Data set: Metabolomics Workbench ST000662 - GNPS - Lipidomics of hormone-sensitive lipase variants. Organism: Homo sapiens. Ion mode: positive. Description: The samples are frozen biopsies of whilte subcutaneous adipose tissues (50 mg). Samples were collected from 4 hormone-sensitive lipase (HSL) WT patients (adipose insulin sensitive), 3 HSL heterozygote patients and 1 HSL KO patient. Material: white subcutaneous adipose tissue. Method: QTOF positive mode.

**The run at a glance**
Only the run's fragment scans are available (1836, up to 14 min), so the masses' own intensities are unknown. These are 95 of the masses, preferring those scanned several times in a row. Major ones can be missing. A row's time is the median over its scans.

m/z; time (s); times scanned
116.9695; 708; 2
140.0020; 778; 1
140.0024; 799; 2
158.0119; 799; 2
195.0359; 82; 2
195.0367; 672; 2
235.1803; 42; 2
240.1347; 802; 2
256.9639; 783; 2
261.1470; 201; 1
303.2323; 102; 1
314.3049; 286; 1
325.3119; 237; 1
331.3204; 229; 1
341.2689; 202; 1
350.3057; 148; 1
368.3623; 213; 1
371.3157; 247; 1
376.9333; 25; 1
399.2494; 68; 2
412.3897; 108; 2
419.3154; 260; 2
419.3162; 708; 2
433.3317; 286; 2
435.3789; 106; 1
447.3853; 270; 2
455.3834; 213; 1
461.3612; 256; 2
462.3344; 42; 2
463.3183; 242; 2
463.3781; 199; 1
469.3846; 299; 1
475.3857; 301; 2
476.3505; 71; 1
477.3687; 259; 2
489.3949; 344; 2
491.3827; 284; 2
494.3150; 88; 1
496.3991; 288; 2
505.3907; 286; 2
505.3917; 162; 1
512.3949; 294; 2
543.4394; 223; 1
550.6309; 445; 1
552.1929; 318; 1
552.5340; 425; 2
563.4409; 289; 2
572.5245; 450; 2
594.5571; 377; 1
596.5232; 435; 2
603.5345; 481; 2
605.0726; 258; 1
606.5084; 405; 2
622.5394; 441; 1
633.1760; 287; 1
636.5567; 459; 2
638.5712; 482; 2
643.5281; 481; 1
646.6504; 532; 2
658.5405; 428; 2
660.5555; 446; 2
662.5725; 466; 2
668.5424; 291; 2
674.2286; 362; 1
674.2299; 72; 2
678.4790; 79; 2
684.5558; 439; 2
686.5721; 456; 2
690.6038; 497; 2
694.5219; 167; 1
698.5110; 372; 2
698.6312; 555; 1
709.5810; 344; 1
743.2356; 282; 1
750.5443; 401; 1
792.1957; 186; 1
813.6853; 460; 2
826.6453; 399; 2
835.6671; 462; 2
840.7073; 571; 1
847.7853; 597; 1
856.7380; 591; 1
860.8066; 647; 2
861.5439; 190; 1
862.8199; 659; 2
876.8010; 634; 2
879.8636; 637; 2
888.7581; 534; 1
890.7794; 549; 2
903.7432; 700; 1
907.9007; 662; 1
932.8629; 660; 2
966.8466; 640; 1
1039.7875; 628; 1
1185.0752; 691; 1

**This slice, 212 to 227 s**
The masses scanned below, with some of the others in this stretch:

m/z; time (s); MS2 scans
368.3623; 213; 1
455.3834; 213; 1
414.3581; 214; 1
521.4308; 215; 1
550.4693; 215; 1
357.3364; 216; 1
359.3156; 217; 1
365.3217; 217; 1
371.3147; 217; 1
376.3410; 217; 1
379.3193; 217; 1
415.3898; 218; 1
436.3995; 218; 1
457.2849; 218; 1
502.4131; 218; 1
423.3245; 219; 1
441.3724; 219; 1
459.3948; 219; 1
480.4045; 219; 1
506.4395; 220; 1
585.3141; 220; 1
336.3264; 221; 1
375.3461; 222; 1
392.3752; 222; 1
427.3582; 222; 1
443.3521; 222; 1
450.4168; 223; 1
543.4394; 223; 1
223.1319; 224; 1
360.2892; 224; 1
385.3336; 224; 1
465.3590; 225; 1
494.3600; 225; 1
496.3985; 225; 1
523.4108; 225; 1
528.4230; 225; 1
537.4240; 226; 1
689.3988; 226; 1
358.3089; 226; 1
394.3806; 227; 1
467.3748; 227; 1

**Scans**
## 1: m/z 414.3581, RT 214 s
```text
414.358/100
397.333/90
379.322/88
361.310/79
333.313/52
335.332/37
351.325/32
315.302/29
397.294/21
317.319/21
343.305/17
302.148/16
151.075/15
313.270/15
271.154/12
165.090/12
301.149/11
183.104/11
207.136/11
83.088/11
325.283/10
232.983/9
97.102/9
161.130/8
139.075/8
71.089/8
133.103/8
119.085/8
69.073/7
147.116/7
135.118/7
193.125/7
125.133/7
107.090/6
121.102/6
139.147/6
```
Losses from the precursor: NH3 to 397.333, H2O + NH3 to 379.322. Candidate ion formulas, none certain: C24H48NO4+, score 0.89. If C24H48NO4+: assigned product ions: 397.333 C24H45O4+, 379.322 C24H43O3+, 361.310 C24H41O2+, 351.325 C23H43O2+, 335.332 C23H43O+, 317.319 C23H41+, 151.075 C9H11O2+, 139.075 C8H11O2+, 125.133 C9H17+, 97.102 C7H13+.

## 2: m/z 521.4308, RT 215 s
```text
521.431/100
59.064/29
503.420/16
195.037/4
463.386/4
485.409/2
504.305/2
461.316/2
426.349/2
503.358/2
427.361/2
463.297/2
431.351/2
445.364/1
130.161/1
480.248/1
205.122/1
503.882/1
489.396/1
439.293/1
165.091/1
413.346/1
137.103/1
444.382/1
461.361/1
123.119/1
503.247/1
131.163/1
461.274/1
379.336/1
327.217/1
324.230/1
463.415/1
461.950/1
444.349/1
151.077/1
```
Composition C31H57N2O4+; not identified further. This ion alone may not settle the call.

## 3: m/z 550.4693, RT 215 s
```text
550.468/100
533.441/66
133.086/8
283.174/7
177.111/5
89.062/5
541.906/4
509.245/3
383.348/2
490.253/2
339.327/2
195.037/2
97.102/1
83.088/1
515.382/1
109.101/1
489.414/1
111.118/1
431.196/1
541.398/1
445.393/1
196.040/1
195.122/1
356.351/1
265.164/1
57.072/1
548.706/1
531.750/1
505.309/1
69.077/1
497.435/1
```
[M+NH4]+ of C30H60O7; a weak lead is CCCCCCCCC=CCCCCCCCCOCCOCCOCCOCCOCCOCCO or something close to it.
Assigned peaks:
- m/z 550.468 precursor
- m/z 533.441 C30H61O7+ (NH3 lost)
- m/z 283.174 C12H27O7+

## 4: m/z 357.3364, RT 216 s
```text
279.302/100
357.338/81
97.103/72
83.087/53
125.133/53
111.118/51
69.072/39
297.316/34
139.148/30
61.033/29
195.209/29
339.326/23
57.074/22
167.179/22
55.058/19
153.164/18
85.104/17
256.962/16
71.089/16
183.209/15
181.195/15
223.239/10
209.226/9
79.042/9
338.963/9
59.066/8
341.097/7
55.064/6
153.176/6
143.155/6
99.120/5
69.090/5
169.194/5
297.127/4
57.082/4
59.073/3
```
Losses from the precursor: H2O to 339.326, C2H4O2 to 297.316. Fragments with one fitting formula: 167.179 C12H23+, 153.164 C11H21+, 143.155 C8H19N2+, 139.148 C10H19+, 125.133 C9H17+, 111.118 C8H15+.

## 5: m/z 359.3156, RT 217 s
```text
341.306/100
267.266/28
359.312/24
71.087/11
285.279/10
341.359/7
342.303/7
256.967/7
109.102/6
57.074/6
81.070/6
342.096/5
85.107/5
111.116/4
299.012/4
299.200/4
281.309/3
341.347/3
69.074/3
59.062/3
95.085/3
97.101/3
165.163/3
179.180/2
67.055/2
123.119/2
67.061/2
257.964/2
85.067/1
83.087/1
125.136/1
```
A weak lead: MG 18:0, C21H42O4, [M+H]+. A better scan would help confirm this.
Assigned peaks:
- m/z 359.312 precursor
- m/z 341.306 C21H41O3+ (H2O lost)
- m/z 285.279 C18H37O2+ (C3H6O2 lost)
- m/z 109.102 C8H13+
- m/z 81.070 C6H9+

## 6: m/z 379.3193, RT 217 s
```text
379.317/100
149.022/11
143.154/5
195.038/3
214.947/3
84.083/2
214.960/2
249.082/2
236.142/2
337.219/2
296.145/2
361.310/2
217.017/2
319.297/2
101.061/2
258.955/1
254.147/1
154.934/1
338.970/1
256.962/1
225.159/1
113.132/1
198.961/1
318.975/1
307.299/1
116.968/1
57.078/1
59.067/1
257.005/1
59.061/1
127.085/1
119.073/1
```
Losses from the precursor: H2O to 361.310. Fragments with one fitting formula: 143.154 C8H19N2+, 113.132 C8H17+, 101.061 C5H9O2+.

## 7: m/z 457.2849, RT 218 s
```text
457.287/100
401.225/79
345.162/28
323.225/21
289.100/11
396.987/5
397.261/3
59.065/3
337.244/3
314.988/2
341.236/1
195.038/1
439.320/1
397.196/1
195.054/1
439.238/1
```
Best ion formula, uncertain: C28H42O3P+. A better scan would help confirm this.
Chance of each structure for C28H41O3P [M+H]+:
- CC(C)(C)c1cc(C(C)(C)C)c2op(O)oc3c(C(C)(C)C)cc(C(C)(C)C)cc3c2c1, p=0.15
- something else, p=0.85
Assigned peaks:
- m/z 457.287 precursor
- m/z 401.225 C24H34O3P+ (C4H8 lost)
- m/z 345.162 C20H26O3P+
- m/z 289.100 C16H18O3P+

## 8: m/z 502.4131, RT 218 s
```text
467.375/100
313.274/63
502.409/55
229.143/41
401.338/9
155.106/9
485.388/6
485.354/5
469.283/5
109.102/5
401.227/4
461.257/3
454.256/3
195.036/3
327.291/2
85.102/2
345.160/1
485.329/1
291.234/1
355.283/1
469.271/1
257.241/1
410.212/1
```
Best ion formula, uncertain: C28H56NO6+.
Assigned peaks:
- m/z 502.409 precursor
- m/z 467.375 C28H51O5+ (H2O + NH3 lost)
- m/z 313.274 C19H37O3+
- m/z 229.143 C12H21O4+
- m/z 109.102 C8H13+

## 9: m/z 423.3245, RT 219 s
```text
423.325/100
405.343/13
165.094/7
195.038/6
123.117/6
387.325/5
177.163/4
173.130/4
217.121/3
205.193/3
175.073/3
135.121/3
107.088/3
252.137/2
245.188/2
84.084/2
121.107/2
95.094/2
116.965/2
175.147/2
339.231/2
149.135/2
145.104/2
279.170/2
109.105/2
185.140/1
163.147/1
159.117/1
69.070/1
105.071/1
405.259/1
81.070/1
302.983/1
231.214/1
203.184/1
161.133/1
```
Best ion formula, uncertain: C27H44NaO2+. This ion alone may not settle the call.

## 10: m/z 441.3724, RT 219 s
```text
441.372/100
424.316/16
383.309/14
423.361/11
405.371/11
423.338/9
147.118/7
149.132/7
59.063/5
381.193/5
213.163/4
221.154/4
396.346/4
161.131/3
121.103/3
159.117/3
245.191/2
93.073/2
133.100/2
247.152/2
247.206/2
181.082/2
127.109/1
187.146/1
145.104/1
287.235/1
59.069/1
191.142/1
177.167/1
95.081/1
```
Best ion formula, uncertain: C30H49O2+.

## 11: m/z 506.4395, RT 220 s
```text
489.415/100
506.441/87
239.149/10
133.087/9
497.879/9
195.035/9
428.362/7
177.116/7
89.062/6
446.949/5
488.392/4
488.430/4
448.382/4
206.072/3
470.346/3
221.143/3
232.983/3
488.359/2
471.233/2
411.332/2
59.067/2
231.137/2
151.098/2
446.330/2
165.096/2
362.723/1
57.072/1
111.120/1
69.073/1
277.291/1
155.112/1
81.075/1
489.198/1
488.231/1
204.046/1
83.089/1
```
Losses from the precursor: NH3 to 489.415. Candidate ion formulas, none certain: C28H60NO6+, score 0.72. If C28H60NO6+: assigned product ions: 489.415 C28H57O6+, 488.430 C28H58NO5+, 239.149 C10H23O6+.

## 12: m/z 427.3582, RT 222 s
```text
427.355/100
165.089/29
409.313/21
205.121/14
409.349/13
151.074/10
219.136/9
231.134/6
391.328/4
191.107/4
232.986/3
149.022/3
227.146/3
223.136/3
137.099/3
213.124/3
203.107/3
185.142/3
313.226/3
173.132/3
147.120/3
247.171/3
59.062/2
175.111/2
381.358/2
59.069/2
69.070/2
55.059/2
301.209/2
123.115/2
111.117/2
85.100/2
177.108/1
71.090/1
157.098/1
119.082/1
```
Losses from the precursor: H2O to 409.349. Fragments with one fitting formula: 111.117 C8H15+, 69.070 C5H9+.

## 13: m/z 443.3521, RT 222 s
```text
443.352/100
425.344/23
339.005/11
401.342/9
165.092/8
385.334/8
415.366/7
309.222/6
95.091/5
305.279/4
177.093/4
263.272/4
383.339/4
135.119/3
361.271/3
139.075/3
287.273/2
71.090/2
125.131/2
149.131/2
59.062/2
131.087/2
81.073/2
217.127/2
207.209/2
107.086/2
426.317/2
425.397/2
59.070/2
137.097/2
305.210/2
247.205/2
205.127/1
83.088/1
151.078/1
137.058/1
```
Composition C29H47O3+; not identified further.

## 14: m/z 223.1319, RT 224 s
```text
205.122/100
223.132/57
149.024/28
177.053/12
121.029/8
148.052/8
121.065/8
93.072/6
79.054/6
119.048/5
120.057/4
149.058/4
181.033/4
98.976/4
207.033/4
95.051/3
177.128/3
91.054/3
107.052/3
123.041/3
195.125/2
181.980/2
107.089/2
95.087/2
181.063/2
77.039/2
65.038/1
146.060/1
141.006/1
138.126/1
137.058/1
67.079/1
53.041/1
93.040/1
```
Ion C13H19O3+, likely [M+H]+ of C13H18O3; structure open.
Assigned peaks:
- m/z 223.132 precursor
- m/z 205.122 C13H17O2+ (H2O lost)
- m/z 121.065 C8H9O+
- m/z 121.029 C7H5O2+
- m/z 79.054 C6H7+

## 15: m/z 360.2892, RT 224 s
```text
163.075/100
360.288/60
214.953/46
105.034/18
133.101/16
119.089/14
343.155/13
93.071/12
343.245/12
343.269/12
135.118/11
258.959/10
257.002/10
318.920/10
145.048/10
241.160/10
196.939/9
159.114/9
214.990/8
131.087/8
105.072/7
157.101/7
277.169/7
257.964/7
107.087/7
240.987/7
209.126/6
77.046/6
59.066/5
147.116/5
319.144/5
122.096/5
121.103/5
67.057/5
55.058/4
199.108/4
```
Best ion formula, uncertain: C23H38NO2+.

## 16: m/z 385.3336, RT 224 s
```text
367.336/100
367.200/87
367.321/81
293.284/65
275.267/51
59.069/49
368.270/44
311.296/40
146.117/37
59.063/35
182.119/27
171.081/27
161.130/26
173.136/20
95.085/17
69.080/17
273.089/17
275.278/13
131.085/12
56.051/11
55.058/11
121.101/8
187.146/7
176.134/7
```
Fragments with one fitting formula: 131.085 C10H11+, 121.101 C9H13+, 95.085 C7H11+.

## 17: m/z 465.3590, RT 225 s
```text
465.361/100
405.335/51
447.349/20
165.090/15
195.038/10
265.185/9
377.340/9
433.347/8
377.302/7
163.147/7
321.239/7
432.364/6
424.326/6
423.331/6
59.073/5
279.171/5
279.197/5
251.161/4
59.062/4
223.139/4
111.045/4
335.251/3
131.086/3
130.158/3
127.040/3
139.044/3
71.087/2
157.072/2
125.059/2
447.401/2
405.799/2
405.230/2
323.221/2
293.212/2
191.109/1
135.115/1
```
Losses from the precursor: H2O to 447.349. Candidate ion formulas, none certain: C28H49O5+, score 0.79. If C28H49O5+: assigned ions: 447.349 C28H47O4+, 405.335 C26H45O3+, 377.340 C25H45O2+, 279.197 C17H27O3+, 131.086 C10H11+, 127.040 C6H7O3+, 125.059 C7H9O2+, 111.045 C6H7O2+, 71.087 C5H11+.

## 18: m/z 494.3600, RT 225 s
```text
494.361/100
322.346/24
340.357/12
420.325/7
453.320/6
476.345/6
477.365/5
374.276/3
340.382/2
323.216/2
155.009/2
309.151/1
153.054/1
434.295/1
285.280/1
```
Probably LPE O-20:1, C25H52NO6P, as [M+H]+.
Assigned peaks:
- m/z 494.361 precursor
- m/z 420.325 C22H47NO4P+ (C3H6O2 lost)
- m/z 340.357 C22H46NO+
- m/z 322.346 C22H44N+
- m/z 153.054 C8H9O3+

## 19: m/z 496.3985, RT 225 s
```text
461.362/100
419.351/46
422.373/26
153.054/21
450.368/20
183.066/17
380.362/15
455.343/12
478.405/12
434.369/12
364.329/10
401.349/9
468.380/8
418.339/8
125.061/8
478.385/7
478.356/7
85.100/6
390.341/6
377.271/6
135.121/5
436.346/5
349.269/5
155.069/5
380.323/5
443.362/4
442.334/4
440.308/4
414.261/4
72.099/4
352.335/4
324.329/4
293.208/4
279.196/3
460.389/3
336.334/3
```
Best ion formula, uncertain: C29H54NO5+.
Assigned peaks:
- m/z 461.362 C29H49O4+ (H2O + NH3 lost)
- m/z 419.351 C27H47O3+ (C2H7NO2 lost)
- m/z 183.066 C9H11O4+
- m/z 125.061 C7H9O2+

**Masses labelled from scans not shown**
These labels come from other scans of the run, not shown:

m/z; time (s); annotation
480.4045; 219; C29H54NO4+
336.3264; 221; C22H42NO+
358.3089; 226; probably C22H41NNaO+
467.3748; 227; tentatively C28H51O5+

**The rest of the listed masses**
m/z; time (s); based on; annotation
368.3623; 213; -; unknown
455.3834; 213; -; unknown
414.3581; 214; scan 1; unknown
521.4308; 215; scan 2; probably C31H57N2O4+
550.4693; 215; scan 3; tentatively CCCCCCCCC=CCCCCCCCCOCCOCCOCCOCCOCCOCCO or an isomer, C30H60O7 [M+NH4]+, usually a lab contaminant
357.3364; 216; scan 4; unknown
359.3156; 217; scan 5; tentatively MG 18:0, C21H42O4 [M+H]+
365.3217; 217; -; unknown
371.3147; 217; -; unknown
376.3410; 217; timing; probably [M+NH4]+ of the molecule that gives 359.3156 (tentatively MG 18:0)
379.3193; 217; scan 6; unknown
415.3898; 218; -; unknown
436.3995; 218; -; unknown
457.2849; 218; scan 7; tentatively C28H42O3P+
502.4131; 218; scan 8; tentatively C28H56NO6+
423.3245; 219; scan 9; tentatively C27H44NaO2+
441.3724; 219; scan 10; tentatively C30H49O2+
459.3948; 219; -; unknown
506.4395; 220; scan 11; unknown
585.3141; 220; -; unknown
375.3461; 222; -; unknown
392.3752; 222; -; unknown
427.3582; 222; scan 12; unknown
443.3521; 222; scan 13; probably C29H47O3+
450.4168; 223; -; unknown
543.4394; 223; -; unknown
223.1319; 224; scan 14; probably C13H18O3 [M+H]+
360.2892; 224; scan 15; tentatively C23H38NO2+
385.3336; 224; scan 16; unknown
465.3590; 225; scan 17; unknown
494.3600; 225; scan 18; likely LPE O-20:1, C25H52NO6P [M+H]+
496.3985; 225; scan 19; tentatively C29H54NO5+
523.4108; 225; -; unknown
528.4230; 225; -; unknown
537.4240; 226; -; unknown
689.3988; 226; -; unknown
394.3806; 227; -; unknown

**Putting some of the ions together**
- At 217 s, 2 masses probably come from one molecule, tentatively MG 18:0 (C21H42O4): 359.3156 [M+H]+ and 376.3410 [M+NH4]+.